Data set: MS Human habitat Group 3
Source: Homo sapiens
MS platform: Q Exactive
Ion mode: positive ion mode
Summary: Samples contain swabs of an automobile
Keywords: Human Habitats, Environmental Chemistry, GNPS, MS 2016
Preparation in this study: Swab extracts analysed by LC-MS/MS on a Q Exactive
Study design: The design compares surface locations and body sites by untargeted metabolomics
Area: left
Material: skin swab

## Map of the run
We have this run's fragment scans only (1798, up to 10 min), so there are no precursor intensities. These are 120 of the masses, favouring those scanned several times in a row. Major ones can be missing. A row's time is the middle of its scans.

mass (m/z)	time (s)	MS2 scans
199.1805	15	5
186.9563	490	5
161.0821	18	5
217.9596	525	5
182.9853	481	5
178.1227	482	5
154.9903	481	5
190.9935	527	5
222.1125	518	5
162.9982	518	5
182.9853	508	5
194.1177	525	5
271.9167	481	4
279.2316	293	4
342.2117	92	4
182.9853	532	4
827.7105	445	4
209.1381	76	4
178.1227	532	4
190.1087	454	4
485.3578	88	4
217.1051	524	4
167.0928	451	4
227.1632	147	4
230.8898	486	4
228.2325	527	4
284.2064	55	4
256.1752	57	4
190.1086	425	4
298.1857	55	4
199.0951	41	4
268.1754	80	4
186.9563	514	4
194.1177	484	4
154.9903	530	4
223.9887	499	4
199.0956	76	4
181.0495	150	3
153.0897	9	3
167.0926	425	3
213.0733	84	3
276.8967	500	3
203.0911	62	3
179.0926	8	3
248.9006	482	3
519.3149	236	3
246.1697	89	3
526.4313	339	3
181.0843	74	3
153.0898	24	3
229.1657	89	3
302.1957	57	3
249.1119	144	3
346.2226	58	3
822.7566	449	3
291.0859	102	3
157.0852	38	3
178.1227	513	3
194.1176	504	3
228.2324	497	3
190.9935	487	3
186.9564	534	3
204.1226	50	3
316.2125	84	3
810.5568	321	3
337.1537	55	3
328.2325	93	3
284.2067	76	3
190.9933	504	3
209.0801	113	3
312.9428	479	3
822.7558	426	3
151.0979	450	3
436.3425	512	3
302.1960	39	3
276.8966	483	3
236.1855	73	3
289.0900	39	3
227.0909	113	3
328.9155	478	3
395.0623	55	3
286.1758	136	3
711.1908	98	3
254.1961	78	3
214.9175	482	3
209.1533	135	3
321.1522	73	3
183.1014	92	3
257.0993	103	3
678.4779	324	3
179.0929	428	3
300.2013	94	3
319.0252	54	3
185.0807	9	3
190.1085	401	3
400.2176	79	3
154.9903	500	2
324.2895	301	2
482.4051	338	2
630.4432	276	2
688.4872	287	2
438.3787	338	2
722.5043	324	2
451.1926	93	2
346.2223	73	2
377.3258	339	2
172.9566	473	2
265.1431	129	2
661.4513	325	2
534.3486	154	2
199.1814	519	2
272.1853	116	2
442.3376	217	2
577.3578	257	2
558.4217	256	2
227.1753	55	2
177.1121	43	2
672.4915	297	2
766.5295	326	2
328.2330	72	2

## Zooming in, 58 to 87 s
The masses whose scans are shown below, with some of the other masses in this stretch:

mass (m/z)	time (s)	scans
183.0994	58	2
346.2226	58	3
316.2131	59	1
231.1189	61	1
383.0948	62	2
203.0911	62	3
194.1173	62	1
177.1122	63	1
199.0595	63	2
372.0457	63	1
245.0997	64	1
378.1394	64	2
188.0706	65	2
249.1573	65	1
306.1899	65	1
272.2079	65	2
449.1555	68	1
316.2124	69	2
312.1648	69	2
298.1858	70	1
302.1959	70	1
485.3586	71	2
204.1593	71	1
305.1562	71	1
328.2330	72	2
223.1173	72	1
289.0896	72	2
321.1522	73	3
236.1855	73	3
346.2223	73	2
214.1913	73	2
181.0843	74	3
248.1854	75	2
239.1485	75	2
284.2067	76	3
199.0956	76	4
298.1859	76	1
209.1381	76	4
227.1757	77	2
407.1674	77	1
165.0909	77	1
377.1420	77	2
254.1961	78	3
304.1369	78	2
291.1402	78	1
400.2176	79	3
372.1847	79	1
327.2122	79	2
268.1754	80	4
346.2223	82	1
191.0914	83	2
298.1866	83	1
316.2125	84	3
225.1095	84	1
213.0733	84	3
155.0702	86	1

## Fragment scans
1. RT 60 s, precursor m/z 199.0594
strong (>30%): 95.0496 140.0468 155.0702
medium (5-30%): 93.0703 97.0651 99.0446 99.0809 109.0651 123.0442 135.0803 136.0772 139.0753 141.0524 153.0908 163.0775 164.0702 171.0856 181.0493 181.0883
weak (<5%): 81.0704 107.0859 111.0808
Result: Formula C9H10O5, ion [M+H]+. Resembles Syringic acid (COc1cc(C(=O)O)cc(OC)c1O) but not peak for peak; possibly an isomer.
Assigned peaks: 95.0496 C6H7O+ (C3H4O4 lost) | 97.0651 C6H9O+ (C3H2O4 lost) | 123.0442 C7H7O2+ (C2H4O3 lost) | 140.0468 C7H8O3+• | 155.0702 C8H11O3+ (CO2 lost) | 181.0493 C9H9O4+ (H2O lost)

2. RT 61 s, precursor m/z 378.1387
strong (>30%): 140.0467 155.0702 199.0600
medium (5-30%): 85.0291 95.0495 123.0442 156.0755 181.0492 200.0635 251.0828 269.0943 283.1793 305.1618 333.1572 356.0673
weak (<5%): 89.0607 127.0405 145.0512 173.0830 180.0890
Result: Glucosyringic acid, COc1cc(C(=O)O)cc(OC)c1OC1OC(CO)C(O)C(O)C1O or a close isomer (C15H20O10, [M+NH4]+). Class: Tannins.
Assigned peaks: 85.0291 C4H5O2+ | 89.0607 C4H9O2+ | 95.0495 C6H7O+ | 123.0442 C7H7O2+ | 140.0467 C7H8O3+• | 155.0702 C8H11O3+ | 181.0492 C9H9O4+ (C6H15NO6 lost) | 199.0600 C9H11O5+ (C6H13NO5 lost)
Ranked candidates for C15H20O10 [M+NH4]+: Glucosyringic acid, COc1cc(C(=O)O)cc(OC)c1OC1OC(CO)C(O)C(O)C1O (0.40) | Benzoic acid + 1O, 2MeO, O-Hex, COc1cc(C(=O)OC2OC(CO)C(O)C(O)C2O)cc(OC)c1O (0.12) | other (0.48)

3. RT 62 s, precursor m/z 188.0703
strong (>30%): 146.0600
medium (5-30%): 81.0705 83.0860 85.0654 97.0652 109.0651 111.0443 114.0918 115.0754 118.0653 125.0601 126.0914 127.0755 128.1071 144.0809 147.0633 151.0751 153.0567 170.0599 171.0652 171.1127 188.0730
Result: Composition C11H10NO2+; not identified further.
Assigned peaks: 111.0443 C6H7O2+ (C5H3N lost) | 118.0653 C8H8N+ (C3H2O2 lost) | 144.0809 C10H10N+ (CO2 lost) | 146.0600 C9H8NO+ (C2H2O lost) | 170.0599 C11H8NO+ (H2O lost) | 188.0730 C11H10NO2+ (precursor)

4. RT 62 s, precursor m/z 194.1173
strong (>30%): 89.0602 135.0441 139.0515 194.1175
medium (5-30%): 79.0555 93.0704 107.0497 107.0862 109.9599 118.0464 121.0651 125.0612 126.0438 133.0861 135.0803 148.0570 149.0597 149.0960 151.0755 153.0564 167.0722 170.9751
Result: Composition C11H16NO2+; not identified further.
Assigned peaks: 93.0704 C7H9+ (C4H7NO2 lost) | 107.0497 C7H7O+ (C4H9NO lost) | 107.0862 C8H11+ (C3H5NO2 lost) | 121.0651 C8H9O+ (C3H7NO lost) | 135.0441 C8H7O2+ (C3H9N lost) | 135.0803 C9H11O+ (C2H5NO lost) | 149.0597 C9H9O2+ (C2H7N lost) | 149.0960 C10H13O+ (CH3NO lost) | 151.0755 C9H11O2+ (C2H5N lost) | 194.1175 C11H16NO2+ (precursor)

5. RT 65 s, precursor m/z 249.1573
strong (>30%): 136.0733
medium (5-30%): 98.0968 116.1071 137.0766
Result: Composition C12H22N2NaO2+; not identified further.
Assigned peaks: 98.0968 C6H12N+ (C6H10NNaO2 lost) | 116.1071 C6H14NO+ (C6H8NNaO lost) | 136.0733 C6H11NNaO+ (C6H11NO lost)

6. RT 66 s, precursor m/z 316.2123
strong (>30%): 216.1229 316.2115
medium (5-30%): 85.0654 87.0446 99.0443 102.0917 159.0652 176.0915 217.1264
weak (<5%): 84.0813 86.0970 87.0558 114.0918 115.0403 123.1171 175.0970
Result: Tentatively COC(=O)CCC(=O)OCCN1C(C)(C)CC(O)CC1(C)C (C16H29NO5, [M+H]+).
Assigned peaks: 84.0813 C5H10N+ | 85.0654 C5H9O+ | 86.0970 C5H12N+ | 87.0446 C4H7O2+ | 99.0443 C5H7O2+ | 102.0917 C5H12NO+ | 114.0918 C6H12NO+ | 123.1171 C9H15+ (C7H15NO5 lost) | 159.0652 C7H11O4+ (C9H19NO lost) | 175.0970 C8H15O4+ (C8H15NO lost) | 176.0915 C7H14NO4+ (C9H16O lost) | 216.1229 C10H18NO4+ (C6H12O lost) | 316.2115 C16H30NO5+ (precursor)
Ranked candidates for C16H29NO5 [M+H]+: COC(=O)CCC(=O)OCCN1C(C)(C)CC(O)CC1(C)C (0.63) | C=C(CC(=O)OC)OOCCN1C(C)(C)CC(O)CC1(C)C (0.06) | COC(=O)CCC(=O)OCCN1C(C)(C)CCC(O)C1(C)C (0.03) | other (0.28)

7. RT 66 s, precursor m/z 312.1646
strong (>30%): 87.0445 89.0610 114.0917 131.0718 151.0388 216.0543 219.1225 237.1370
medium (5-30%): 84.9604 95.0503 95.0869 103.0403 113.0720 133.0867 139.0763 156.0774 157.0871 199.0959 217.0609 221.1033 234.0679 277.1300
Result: Ion formula probably C12H26NO8+.
Assigned peaks: 87.0445 C4H7O2+ | 95.0503 C6H7O+ | 114.0917 C6H12NO+ (C6H14O7 lost) | 139.0763 C8H11O2+ | 151.0388 C8H7O3+ | 157.0871 C8H13O3+ | 219.1225 C10H19O5+ (C2H7NO3 lost) | 221.1033 C9H17O6+ (C3H9NO2 lost)

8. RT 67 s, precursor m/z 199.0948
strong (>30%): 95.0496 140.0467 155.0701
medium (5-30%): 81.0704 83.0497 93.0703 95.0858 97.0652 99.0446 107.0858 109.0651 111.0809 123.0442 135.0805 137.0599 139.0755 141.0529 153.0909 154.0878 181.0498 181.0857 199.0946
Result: Precursor loses H2O to 181.0857, CH2O2 to 153.0909, CH2O2 + H2O to 135.0805. By mass alone: 135.0805 C9H11O+, 123.0442 C7H7O2+, 107.0858 C8H11+, 95.0858 C7H11+. No formula scored well. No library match.

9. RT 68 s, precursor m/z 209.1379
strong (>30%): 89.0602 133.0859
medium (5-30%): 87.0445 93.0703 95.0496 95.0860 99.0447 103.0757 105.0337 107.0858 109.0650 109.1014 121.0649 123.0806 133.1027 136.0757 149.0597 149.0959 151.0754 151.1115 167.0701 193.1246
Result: Tentatively COCCOCCOCCOCCO (C9H20O5, [M+H]+).
Assigned peaks: 87.0445 C4H7O2+ | 89.0602 C4H9O2+ (C5H12O3 lost) | 93.0703 C7H9+ | 95.0496 C6H7O+ | 95.0860 C7H11+ | 99.0447 C5H7O2+ | 103.0757 C5H11O2+ (C4H10O3 lost) | 107.0858 C8H11+ | 109.0650 C7H9O+ | 109.1014 C8H13+ | 121.0649 C8H9O+ | 123.0806 C8H11O+
Ranked candidates for C9H20O5 [M+H]+: COCCOCCOCCOCCO (0.52) | other (0.48)

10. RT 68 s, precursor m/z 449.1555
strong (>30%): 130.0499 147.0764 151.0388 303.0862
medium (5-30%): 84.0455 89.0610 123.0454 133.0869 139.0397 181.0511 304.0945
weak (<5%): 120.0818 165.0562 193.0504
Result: Ion C21H25N2O9+, likely [M+H]+ of C21H24N2O9; structure open.
Assigned peaks: 84.0455 C4H6NO+ | 120.0818 C8H10N+ | 130.0499 C5H8NO3+ | 139.0397 C7H7O3+ | 147.0764 C5H11N2O3+ | 151.0388 C8H7O3+ | 193.0504 C10H9O4+ | 303.0862 C16H15O6+ (C5H10N2O3 lost) | 304.0945 C16H16O6+•
Ranked candidates for C21H24N2O9 [M+H]+: NC(=O)CCC(NCc1c(O)cc(O)c2c1OC(c1ccc(O)c(O)c1)C(O)C2)C(=O)O (in silico) (0.15) | other (0.85)

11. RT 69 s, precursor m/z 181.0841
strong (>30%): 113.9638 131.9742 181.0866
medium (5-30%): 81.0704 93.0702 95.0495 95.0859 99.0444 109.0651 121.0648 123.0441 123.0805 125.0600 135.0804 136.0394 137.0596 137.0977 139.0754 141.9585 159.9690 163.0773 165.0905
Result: By mass alone: 135.0804 C9H11O+, 125.0600 C7H9O2+, 123.0805 C8H11O+, 123.0441 C7H7O2+, 121.0648 C8H9O+, 109.0651 C7H9O+, 99.0444 C5H7O2+, 95.0859 C7H11+, 81.0704 C6H9+. No formula scored well. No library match.

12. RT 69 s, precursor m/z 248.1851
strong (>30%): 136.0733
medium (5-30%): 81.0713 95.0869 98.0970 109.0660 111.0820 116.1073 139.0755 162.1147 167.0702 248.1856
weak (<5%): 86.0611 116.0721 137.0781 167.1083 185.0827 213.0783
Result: Ion formula probably C12H26NO4+.
Assigned peaks: 86.0611 C4H8NO+ (C8H18O3 lost) | 98.0970 C6H12N+ (C6H14O4 lost) | 109.0660 C7H9O+ | 116.1073 C6H14NO+ (C6H12O3 lost) | 248.1856 C12H26NO4+ (precursor)

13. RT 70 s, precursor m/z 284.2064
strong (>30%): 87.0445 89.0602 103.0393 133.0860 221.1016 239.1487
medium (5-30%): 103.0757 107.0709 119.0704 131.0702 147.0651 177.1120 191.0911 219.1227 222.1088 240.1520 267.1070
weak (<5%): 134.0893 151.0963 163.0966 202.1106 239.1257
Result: Ion C12H30NO6+, likely [M+NH4]+ of C12H26O6; structure open.
Assigned peaks: 87.0445 C4H7O2+ | 89.0602 C4H9O2+ | 103.0393 C4H7O3+ | 103.0757 C5H11O2+ | 107.0709 C4H11O3+ (C8H19NO3 lost) | 119.0704 C5H11O3+ | 131.0702 C6H11O3+ | 147.0651 C6H11O4+ | 151.0963 C6H15O4+ (C6H15NO2 lost) | 239.1487 C10H23O6+ (C2H7N lost)

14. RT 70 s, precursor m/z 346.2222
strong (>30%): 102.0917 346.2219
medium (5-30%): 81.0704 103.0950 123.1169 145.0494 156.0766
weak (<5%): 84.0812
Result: Ion C17H32NO6+, likely [M+H]+ of C17H31NO6; structure open.
Assigned peaks: 81.0704 C6H9+ | 84.0812 C5H10N+ | 102.0917 C5H12NO+ | 123.1169 C9H15+ | 145.0494 C6H9O4+ | 346.2219 C17H32NO6+ (precursor)
Ranked candidates for C17H31NO6 [M+H]+: CC1(C)CC(OC(=O)CCC(=O)OCCO)CC(C)(C)N1CCO (in silico) (0.16) | CC1(C)CC(OCCOC(=O)CCC(=O)O)CC(C)(C)N1CCO (in silico) (0.05) | other (0.79)

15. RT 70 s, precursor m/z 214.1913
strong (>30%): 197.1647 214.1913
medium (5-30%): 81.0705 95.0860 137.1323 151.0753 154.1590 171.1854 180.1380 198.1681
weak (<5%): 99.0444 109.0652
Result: Ion C11H24N3O+, likely [M+H]+ of C11H23N3O; structure open.
Assigned peaks: 81.0705 C6H9+ (C5H15N3O lost) | 95.0860 C7H11+ (C4H13N3O lost) | 109.0652 C7H9O+ | 137.1323 C10H17+ (CH7N3O lost) | 154.1590 C10H20N+ (CH4N2O lost) | 171.1854 C10H23N2+ (HNCO lost) | 197.1647 C11H21N2O+ (NH3 lost) | 214.1913 C11H24N3O+ (precursor)
Ranked candidates for C11H23N3O [M+H]+: (5-amino-1,3,3-trimethylcyclohexyl)methylurea, CC1(C)CC(N)CC(C)(CNC(N)=O)C1 (0.23) | [3-(aminomethyl)-3,5,5-trimethylcyclohexyl]urea, CC1(C)CC(NC(N)=O)CC(C)(CN)C1 (0.04) | other (0.73)

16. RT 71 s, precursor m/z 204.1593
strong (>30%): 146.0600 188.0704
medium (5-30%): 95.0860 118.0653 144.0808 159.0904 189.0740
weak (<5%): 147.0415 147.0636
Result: Ion formula probably C10H22NO3+. The call may need more than this one scan. Much of the strong signal is not assigned to this ion.

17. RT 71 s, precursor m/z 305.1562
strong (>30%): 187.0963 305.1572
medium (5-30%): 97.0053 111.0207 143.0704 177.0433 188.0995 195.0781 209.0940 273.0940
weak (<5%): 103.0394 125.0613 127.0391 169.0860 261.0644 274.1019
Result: By mass alone: 103.0394 C4H7O3+. No formula scored well. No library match.

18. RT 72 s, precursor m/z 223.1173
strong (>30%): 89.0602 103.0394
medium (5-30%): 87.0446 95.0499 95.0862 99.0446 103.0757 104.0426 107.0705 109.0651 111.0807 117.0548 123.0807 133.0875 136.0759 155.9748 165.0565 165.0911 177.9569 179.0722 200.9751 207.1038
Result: Ion C9H19O6+, likely [M+H]+ of C9H18O6; structure open.
Assigned peaks: 87.0446 C4H7O2+ (C5H12O4 lost) | 89.0602 C4H9O2+ (C5H10O4 lost) | 95.0499 C6H7O+ | 95.0862 C7H11+ | 99.0446 C5H7O2+ | 103.0394 C4H7O3+ (C5H12O3 lost) | 103.0757 C5H11O2+ (C4H8O4 lost) | 107.0705 C4H11O3+ (C5H8O3 lost) | 109.0651 C7H9O+ | 111.0807 C7H11O+ | 117.0548 C5H9O3+ (C4H10O3 lost) | 123.0807 C8H11O+

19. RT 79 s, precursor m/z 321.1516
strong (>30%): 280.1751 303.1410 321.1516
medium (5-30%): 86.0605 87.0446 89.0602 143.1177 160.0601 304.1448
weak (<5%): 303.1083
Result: Precursor loses H2O to 303.1410. By mass alone: 89.0602 C4H9O2+, 87.0446 C4H7O2+, 86.0605 C4H8NO+. No formula scored well. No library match.

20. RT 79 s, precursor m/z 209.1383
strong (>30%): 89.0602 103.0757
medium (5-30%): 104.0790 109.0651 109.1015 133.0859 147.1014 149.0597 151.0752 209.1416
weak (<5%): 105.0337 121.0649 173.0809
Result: Likely COCCOCCOCCOCCO (C9H20O5, [M+H]+). Class: Organooxygen compounds.
Assigned peaks: 89.0602 C4H9O2+ (C5H12O3 lost) | 103.0757 C5H11O2+ (C4H10O3 lost) | 109.0651 C7H9O+ | 109.1015 C8H13+ | 121.0649 C8H9O+ | 147.1014 C7H15O3+ (C2H6O2 lost)
Ranked candidates for C9H20O5 [M+H]+: COCCOCCOCCOCCO (0.79) | other (0.21)

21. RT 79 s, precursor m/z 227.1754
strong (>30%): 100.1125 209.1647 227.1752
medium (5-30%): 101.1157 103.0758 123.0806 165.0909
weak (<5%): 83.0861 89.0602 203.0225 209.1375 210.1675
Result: Composition C12H23N2O2+; not identified further.
Assigned peaks: 83.0861 C6H11+ (C6H12N2O2 lost) | 100.1125 C6H14N+ (C6H9NO2 lost) | 103.0758 C5H11O2+ (C7H12N2 lost) | 123.0806 C8H11O+ (C4H12N2O lost) | 209.1647 C12H21N2O+ (H2O lost) | 227.1752 C12H23N2O2+ (precursor)

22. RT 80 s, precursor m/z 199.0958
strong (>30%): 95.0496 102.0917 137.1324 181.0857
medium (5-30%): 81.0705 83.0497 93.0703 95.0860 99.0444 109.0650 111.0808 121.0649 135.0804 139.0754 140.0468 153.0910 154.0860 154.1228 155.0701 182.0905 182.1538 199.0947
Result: Ion C10H15O4+, likely [M+H]+ of C10H14O4; structure open.
Assigned peaks: 81.0705 C6H9+ (C4H6O4 lost) | 83.0497 C5H7O+ (C5H8O3 lost) | 93.0703 C7H9+ (C3H6O4 lost) | 95.0496 C6H7O+ (C4H8O3 lost) | 95.0860 C7H11+ (C3H4O4 lost) | 99.0444 C5H7O2+ (C5H8O2 lost) | 109.0650 C7H9O+ (C3H6O3 lost) | 111.0808 C7H11O+ (C3H4O3 lost) | 121.0649 C8H9O+ (C2H6O3 lost) | 135.0804 C9H11O+ (CH2O2 + H2O lost) | 139.0754 C8H11O2+ (C2H4O2 lost) | 140.0468 C7H8O3+• | 153.0910 C9H13O2+ (CH2O2 lost) | 155.0701 C8H11O3+ (C2H4O lost) | 181.0857 C10H13O3+ (H2O lost) | 199.0947 C10H15O4+ (precursor)

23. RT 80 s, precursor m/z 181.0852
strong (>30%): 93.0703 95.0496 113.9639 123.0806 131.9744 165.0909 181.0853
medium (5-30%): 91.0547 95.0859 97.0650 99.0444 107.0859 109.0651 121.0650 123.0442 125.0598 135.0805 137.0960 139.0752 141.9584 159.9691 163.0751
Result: Comes out with scan 22, and the two masses fit one molecule, C10H14O4, as [M+H]+ there and [M+H-H2O]+ here. So this ion is probably C10H13O3+.
Assigned peaks: 91.0547 C7H7+ (C3H6O3 lost) | 93.0703 C7H9+ (C3H4O3 lost) | 95.0496 C6H7O+ (C4H6O2 lost) | 95.0859 C7H11+ (C3H2O3 lost) | 97.0650 C6H9O+ (C4H4O2 lost) | 99.0444 C5H7O2+ (C5H6O lost) | 107.0859 C8H11+ (C2H2O3 lost) | 109.0651 C7H9O+ (C3H4O2 lost) | 121.0650 C8H9O+ (C2H4O2 lost) | 123.0442 C7H7O2+ (C3H6O lost) | 123.0806 C8H11O+ (C2H2O2 lost) | 125.0598 C7H9O2+ (C3H4O lost) | 135.0805 C9H11O+ (CH2O2 lost) | 137.0960 C9H13O+ (CO2 lost) | 139.0752 C8H11O2+ (C2H2O lost) | 163.0751 C10H11O2+ (H2O lost) | 181.0853 C10H13O3+ (precursor)

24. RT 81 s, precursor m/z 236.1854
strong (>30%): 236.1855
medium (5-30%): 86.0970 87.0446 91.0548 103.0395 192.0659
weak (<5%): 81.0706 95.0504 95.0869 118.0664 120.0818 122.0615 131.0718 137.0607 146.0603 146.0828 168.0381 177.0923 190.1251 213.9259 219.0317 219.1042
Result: Ion formula probably C11H26NO4+.
Assigned peaks: 81.0706 C6H9+ | 86.0970 C5H12N+ (C6H14O4 lost) | 87.0446 C4H7O2+ | 91.0548 C7H7+ | 95.0504 C6H7O+ | 103.0395 C4H7O3+ | 120.0818 C8H10N+ | 236.1855 C11H26NO4+ (precursor)

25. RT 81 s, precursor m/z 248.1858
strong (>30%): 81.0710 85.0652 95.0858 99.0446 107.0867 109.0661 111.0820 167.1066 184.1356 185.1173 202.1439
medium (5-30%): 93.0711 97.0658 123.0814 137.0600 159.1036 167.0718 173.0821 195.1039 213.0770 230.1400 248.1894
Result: Ion formula probably C12H26NO4+.
Assigned peaks: 81.0710 C6H9+ | 85.0652 C5H9O+ (C7H17NO3 lost) | 93.0711 C7H9+ | 95.0858 C7H11+ | 97.0658 C6H9O+ | 99.0446 C5H7O2+ | 107.0867 C8H11+ | 123.0814 C8H11O+ | 167.1066 C10H15O2+ | 185.1173 C10H17O3+ | 202.1439 C10H20NO3+ (C2H6O lost)

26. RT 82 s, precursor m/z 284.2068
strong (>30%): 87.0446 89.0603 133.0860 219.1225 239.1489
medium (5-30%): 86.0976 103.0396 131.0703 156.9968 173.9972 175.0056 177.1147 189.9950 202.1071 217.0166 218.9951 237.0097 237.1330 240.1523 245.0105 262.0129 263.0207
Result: Ion formula probably C12H30NO6+.
Assigned peaks: 87.0446 C4H7O2+ | 89.0603 C4H9O2+ | 103.0396 C4H7O3+ | 131.0703 C6H11O3+ | 239.1489 C10H23O6+ (C2H7N lost)
Ranked candidates for C12H26O6 [M+NH4]+: 3,6,9,12,15-Pentaoxaheptadecan-1-ol, CCOCCOCCOCCOCCOCCO (0.18) | CCOC(COCCOCCOCCO)OCC (in silico) (0.03) | other (0.79)

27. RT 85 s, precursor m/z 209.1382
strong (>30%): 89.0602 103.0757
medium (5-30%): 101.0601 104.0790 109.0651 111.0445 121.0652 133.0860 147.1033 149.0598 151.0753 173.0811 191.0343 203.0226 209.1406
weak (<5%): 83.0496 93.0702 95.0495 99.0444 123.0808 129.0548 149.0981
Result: Tentatively COCCOCCOCCOCCO (C9H20O5, [M+H]+).
Assigned peaks: 83.0496 C5H7O+ | 89.0602 C4H9O2+ (C5H12O3 lost) | 93.0702 C7H9+ | 95.0495 C6H7O+ | 99.0444 C5H7O2+ | 101.0601 C5H9O2+ | 103.0757 C5H11O2+ (C4H10O3 lost) | 109.0651 C7H9O+ | 111.0445 C6H7O2+ | 121.0652 C8H9O+ | 123.0808 C8H11O+ | 129.0548 C6H9O3+ | 209.1406 C9H21O5+ (precursor)
Ranked candidates for C9H20O5 [M+H]+: COCCOCCOCCOCCO (0.52) | other (0.48)

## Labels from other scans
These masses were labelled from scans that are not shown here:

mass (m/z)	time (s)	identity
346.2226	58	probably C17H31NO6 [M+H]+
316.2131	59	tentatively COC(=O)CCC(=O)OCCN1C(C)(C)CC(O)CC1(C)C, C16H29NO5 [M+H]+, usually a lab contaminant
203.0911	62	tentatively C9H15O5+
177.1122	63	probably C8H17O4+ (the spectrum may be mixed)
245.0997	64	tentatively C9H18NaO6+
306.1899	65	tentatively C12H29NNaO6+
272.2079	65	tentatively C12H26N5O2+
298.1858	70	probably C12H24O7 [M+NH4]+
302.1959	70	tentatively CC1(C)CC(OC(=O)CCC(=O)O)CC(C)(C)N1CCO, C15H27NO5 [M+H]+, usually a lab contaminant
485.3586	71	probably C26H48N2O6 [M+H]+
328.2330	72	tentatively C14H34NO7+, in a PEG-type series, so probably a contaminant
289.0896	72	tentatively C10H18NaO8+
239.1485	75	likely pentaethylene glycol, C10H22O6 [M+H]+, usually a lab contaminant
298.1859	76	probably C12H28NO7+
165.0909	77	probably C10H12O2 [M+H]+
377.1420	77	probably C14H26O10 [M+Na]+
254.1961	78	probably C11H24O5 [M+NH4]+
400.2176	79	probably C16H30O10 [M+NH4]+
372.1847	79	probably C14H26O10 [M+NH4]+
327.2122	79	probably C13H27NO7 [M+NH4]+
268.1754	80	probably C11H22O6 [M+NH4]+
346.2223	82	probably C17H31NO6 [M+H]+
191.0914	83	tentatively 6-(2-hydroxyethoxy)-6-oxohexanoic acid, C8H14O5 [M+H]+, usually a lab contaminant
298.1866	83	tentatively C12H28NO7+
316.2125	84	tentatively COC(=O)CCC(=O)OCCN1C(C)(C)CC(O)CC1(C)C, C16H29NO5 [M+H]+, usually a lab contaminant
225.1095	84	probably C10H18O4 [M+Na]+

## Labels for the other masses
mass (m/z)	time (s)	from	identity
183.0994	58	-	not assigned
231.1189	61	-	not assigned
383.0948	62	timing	probably [M+Na]+ of the molecule that gives 378.1394 (Glucosyringic acid or an isomer)
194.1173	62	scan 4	C11H16NO2+
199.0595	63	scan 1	tentatively Syringic acid or an isomer, C9H10O5 [M+H]+
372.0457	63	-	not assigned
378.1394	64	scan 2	Glucosyringic acid or an isomer, C15H20O10 [M+NH4]+
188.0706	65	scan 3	C11H10NO2+
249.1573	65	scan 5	C12H22N2NaO2+
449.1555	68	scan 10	probably C21H24N2O9 [M+H]+
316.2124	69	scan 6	tentatively COC(=O)CCC(=O)OCCN1C(C)(C)CC(O)CC1(C)C, C16H29NO5 [M+H]+, usually a lab contaminant
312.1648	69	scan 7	tentatively C12H26NO8+
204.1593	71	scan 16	tentatively C10H22NO3+ (the spectrum may be mixed)
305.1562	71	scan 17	not assigned
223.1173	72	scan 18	probably C9H18O6 [M+H]+
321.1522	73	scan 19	not assigned
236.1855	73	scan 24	tentatively C11H26NO4+
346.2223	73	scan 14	probably C17H31NO6 [M+H]+
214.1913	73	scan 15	probably C11H23N3O [M+H]+
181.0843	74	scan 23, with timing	probably [M+H-H2O]+ of the molecule that gives 199.0956 (C10H14O4)
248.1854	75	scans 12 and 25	tentatively C12H26NO4+
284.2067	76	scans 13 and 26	probably C12H26O6 [M+NH4]+, in a PEG-type series, so probably a contaminant
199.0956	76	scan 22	probably C10H14O4 [M+H]+
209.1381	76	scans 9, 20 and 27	likely COCCOCCOCCOCCO, C9H20O5 [M+H]+, usually a lab contaminant
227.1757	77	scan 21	C12H23N2O2+
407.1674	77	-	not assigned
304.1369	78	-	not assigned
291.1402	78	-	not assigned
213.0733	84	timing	probably [M+Na]+ of the molecule that gives 191.0914 (tentatively 6-(2-hydroxyethoxy)-6-oxohexanoic acid), usually a lab contaminant
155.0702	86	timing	probably [M+H-2H2O]+ of the molecule that gives 191.0914 (tentatively 6-(2-hydroxyethoxy)-6-oxohexanoic acid), usually a lab contaminant

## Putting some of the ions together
- At 64 s, 2 masses probably come from one molecule, Glucosyringic acid or an isomer (C15H20O10): 378.1394 [M+NH4]+ and 383.0948 [M+Na]+.
- At 76 s, 2 masses probably come from one molecule, C10H14O4: 199.0956 [M+H]+ and 181.0843 [M+H-H2O]+.
- At 83 s, 3 masses probably come from one molecule, tentatively 6-(2-hydroxyethoxy)-6-oxohexanoic acid (C8H14O5), usually a lab contaminant: 191.0914 [M+H]+, 213.0733 [M+Na]+ and 155.0702 [M+H-2H2O]+.